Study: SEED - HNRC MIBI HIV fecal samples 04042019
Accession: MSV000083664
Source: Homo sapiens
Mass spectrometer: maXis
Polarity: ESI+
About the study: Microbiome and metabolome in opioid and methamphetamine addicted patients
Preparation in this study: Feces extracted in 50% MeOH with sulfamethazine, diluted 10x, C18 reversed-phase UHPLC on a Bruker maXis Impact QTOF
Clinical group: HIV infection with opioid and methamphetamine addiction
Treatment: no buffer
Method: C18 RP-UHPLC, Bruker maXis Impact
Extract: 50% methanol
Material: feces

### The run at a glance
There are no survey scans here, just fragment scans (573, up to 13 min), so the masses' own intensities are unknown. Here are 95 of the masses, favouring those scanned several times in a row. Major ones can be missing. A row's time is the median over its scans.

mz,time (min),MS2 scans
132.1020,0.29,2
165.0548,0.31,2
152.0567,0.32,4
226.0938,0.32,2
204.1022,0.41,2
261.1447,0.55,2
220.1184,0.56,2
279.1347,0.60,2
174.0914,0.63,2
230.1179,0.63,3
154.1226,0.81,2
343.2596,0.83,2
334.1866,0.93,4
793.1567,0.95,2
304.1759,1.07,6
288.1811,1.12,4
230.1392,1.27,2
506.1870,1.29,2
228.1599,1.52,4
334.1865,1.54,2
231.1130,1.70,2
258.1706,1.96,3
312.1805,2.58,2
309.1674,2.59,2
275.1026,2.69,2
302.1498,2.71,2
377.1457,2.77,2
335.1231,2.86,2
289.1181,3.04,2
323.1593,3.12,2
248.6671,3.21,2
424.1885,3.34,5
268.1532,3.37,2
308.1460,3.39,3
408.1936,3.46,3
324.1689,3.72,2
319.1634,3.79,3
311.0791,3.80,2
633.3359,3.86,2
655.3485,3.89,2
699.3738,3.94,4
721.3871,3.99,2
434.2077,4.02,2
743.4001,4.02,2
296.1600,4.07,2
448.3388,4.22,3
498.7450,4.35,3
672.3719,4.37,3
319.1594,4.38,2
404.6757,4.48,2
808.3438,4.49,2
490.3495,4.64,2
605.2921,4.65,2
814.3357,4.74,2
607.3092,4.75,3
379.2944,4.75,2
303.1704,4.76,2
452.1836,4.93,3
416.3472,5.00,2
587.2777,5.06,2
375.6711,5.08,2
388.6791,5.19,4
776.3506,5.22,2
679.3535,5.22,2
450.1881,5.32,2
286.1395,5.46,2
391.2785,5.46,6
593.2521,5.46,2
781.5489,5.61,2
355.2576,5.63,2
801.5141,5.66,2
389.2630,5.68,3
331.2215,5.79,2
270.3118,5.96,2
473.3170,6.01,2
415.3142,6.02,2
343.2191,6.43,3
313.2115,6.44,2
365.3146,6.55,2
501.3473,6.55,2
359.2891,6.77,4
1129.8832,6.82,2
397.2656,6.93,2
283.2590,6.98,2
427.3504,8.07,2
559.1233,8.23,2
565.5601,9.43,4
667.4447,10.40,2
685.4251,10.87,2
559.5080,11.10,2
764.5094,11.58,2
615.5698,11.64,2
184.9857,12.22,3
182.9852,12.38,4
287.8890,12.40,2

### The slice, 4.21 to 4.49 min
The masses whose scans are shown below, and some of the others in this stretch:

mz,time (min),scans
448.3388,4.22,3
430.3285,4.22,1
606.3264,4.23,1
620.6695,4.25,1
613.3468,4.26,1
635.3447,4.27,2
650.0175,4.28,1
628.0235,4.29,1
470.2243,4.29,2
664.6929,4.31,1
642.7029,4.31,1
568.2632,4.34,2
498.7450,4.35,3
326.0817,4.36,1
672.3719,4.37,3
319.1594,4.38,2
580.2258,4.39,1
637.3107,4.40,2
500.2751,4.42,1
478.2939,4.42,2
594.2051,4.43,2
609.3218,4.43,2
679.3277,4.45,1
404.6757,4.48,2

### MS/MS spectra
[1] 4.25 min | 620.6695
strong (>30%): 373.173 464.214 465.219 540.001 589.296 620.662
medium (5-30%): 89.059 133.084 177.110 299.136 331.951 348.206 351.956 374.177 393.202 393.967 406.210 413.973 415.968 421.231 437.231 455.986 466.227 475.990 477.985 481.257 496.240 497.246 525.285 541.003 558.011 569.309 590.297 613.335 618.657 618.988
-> Reads as inorganic or metal-containing ion. A better scan would help confirm this.

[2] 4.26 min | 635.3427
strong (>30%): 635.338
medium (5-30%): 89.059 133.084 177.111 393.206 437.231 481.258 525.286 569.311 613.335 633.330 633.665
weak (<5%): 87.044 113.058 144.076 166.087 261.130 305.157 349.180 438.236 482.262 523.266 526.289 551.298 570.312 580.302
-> By mass alone: 144.076 C5H10N3O2+, 89.059 C4H9O2+, 87.044 C4H7O2+. Commonly read as 89.059 (polyethylene glycol unit), though other structures fit. No confident formula. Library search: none.

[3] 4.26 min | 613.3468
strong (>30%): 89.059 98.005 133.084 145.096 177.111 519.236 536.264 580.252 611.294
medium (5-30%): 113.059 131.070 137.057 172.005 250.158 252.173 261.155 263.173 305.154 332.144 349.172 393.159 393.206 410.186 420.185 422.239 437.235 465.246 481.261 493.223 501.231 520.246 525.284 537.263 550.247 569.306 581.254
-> By mass alone: 145.096 C6H13N2O2+, 89.059 C4H9O2+. Commonly read as 89.059 (polyethylene glycol unit), though other structures fit. No confident formula. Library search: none.

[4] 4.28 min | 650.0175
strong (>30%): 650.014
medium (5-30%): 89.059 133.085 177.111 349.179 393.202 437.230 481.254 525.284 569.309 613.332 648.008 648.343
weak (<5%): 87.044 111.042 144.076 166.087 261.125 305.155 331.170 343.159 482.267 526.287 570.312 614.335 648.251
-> By mass alone: 89.059 C4H9O2+, 87.044 C4H7O2+. Commonly read as 89.059 (polyethylene glycol unit), though other structures fit. No confident formula. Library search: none.

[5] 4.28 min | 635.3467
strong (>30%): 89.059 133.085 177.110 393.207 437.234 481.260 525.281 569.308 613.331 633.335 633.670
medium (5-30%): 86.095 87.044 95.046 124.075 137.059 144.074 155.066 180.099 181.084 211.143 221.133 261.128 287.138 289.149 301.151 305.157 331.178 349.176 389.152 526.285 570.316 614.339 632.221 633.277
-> By mass alone: 89.059 C4H9O2+, 87.044 C4H7O2+, 86.095 C5H12N+. Commonly read as 89.059 (polyethylene glycol unit), 86.095 (leucine or isoleucine immonium), though other structures fit. No confident formula. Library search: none.

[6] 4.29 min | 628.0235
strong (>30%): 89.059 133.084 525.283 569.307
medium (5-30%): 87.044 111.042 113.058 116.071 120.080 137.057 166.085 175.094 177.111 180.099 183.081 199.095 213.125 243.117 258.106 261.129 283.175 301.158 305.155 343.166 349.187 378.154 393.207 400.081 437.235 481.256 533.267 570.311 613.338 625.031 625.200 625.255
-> By mass alone: 116.071 C5H10NO2+, 89.059 C4H9O2+, 87.044 C4H7O2+. Commonly read as 89.059 (polyethylene glycol unit), though other structures fit. No confident formula. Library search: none.

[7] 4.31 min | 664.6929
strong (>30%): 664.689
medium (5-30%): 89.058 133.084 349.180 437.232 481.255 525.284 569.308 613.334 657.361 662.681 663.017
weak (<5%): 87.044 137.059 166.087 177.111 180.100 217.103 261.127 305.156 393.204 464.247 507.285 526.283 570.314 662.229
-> By mass alone: 89.058 C4H9O2+, 87.044 C4H7O2+. Commonly read as 89.058 (polyethylene glycol unit), though other structures fit. No confident formula. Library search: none.

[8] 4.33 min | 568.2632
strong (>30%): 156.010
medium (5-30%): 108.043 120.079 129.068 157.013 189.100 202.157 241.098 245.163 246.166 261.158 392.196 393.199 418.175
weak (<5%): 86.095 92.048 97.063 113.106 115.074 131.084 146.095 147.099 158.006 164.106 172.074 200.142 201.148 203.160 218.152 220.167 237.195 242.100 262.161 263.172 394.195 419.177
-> Ion C27H42N3O8S+, likely [M+H]+ of C27H41N3O8S; structure open. Class: Benzene and substituted derivatives.
Peaks: 418.175: C24H24N3O4+; 261.158: C15H21N2O2+; 241.098: C14H13N2O2+; 120.079: C8H10N+; 108.043: C6H6NO+

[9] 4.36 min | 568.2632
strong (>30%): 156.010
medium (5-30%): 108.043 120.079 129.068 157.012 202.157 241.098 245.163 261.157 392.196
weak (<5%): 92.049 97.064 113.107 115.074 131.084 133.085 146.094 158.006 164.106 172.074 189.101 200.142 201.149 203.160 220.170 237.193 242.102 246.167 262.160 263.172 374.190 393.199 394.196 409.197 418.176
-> Ion C27H42N3O8S+, likely [M+H]+ of C27H41N3O8S; structure open. Class: Benzene and substituted derivatives.
Peaks: 189.101: C11H13N2O+; 108.043: C6H6NO+

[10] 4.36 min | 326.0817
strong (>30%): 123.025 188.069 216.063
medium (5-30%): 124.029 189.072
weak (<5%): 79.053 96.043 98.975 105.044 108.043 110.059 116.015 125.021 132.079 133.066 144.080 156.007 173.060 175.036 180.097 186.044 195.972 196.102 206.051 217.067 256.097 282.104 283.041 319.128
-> Tentative composition C18H16NO3S+.
Peaks: 188.069: C11H10NO2+; 123.025: C7H7S+

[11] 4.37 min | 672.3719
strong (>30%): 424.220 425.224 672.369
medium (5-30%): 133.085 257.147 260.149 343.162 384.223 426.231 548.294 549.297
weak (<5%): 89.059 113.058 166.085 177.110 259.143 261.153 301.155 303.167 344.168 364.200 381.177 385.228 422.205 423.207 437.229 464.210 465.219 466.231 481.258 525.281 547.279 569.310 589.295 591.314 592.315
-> By mass alone: 89.059 C4H9O2+. Tentative formulas, best first: C30H59NO13P+ 0.13. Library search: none.

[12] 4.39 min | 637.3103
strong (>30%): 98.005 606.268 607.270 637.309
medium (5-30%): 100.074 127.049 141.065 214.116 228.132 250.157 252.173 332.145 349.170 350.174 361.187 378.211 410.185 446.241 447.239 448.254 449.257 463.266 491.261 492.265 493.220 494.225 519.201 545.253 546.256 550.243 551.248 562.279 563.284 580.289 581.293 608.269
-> Losses from the precursor: CH5N to 606.268, C2H5NO2 to 562.279. No confident formula. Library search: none.

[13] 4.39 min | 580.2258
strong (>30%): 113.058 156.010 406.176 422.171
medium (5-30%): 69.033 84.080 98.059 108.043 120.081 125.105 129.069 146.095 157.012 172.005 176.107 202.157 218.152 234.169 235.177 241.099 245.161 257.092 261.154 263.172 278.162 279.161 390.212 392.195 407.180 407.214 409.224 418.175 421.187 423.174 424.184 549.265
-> Tentative composition C26H35FN5O7S+. Another ion of the same compound would help confirm this.
Peaks: 263.172: C10H23N4O4+; 245.161: C10H21N4O3+; 235.177: C9H23N4O3+; 172.005: C6H3FNO4+; 156.010: C6H3FNO3+; 146.095: C10H12N+; 129.069: C10H9+; 108.043: C6H6NO+; 84.080: C5H10N+; 69.033: C4H5O+

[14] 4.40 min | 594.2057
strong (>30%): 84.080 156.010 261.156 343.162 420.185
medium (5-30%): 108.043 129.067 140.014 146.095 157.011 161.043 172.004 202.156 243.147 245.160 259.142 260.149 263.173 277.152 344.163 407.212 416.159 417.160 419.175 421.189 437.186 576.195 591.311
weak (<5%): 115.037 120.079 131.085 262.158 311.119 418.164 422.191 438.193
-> By mass alone: 84.080 C5H10N+. Commonly read as 84.080 (lysine or pipecolate immonium), though other structures fit. Tentative formulas, best first: C34H32N3O5S+ 0.14. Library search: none.

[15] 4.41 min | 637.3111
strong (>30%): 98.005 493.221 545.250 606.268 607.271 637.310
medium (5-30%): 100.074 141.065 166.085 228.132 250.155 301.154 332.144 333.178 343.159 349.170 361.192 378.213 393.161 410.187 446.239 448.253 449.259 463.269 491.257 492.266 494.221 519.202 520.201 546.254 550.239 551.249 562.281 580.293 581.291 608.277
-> Losses from the precursor: CH5N to 606.268, C2H5NO2 to 562.281. No confident formula. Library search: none.

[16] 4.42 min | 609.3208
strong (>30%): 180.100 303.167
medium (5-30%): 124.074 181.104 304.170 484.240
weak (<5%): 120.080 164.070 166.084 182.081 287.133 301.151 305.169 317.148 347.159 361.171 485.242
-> Tentative composition C33H43N4O7+. What was isolated is the M+2 isotope of that ion.

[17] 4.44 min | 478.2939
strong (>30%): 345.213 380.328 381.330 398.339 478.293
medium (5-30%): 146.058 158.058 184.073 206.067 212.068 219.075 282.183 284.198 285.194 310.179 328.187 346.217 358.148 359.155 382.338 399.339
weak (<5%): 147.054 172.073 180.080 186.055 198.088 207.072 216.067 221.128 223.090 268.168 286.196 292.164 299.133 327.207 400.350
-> Tentative composition C27H44NO4S+. A better scan would help confirm this.

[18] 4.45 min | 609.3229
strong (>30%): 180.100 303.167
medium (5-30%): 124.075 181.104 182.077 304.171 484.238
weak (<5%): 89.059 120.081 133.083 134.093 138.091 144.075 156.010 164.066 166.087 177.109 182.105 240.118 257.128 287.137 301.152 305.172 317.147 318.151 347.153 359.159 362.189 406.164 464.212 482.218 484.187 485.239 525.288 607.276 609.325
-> Ion C33H45N4O7+, likely [M+H]+ of C33H44N4O7; structure open. Class: Tetrapyrroles and derivatives.
Peaks: 609.325: C33H45N4O7+ (precursor); 303.167: C12H23N4O5+; 301.152: C12H21N4O5+; 182.077: C4H12N3O5+; 124.075: C7H10NO+

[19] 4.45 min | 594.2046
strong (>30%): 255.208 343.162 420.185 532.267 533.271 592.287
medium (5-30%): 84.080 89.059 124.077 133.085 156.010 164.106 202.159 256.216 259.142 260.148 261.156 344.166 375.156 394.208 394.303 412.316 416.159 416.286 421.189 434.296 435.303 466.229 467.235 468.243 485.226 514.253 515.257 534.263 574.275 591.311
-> By mass alone: 124.077 C7H10NO+, 89.059 C4H9O2+, 84.080 C5H10N+. Commonly read as 84.080 (lysine or pipecolate immonium), though other structures fit. No confident formula. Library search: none.

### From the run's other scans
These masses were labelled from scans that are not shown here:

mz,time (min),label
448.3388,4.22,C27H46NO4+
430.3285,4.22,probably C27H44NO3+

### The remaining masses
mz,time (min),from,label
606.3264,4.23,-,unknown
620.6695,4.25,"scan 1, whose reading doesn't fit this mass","probably a PEG-type polymer or detergent, one of a series with steps of C2H4O"
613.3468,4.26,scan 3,unknown
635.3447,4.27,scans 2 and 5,unknown
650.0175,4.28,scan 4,unknown
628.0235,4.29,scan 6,unknown
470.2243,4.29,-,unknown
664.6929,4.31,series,"probably a PEG-type polymer or detergent, one of a series with steps of C2H4O"
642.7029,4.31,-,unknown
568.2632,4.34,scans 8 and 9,probably C27H41N3O8S [M+H]+
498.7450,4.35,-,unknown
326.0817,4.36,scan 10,tentatively C18H16NO3S+
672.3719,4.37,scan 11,unknown
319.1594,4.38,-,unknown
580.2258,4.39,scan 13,tentatively C26H35FN5O7S+
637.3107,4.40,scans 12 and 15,unknown
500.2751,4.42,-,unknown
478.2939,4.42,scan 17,tentatively C27H44NO4S+
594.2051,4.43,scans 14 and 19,unknown
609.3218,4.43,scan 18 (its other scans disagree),probably C33H44N4O7 [M+H]+
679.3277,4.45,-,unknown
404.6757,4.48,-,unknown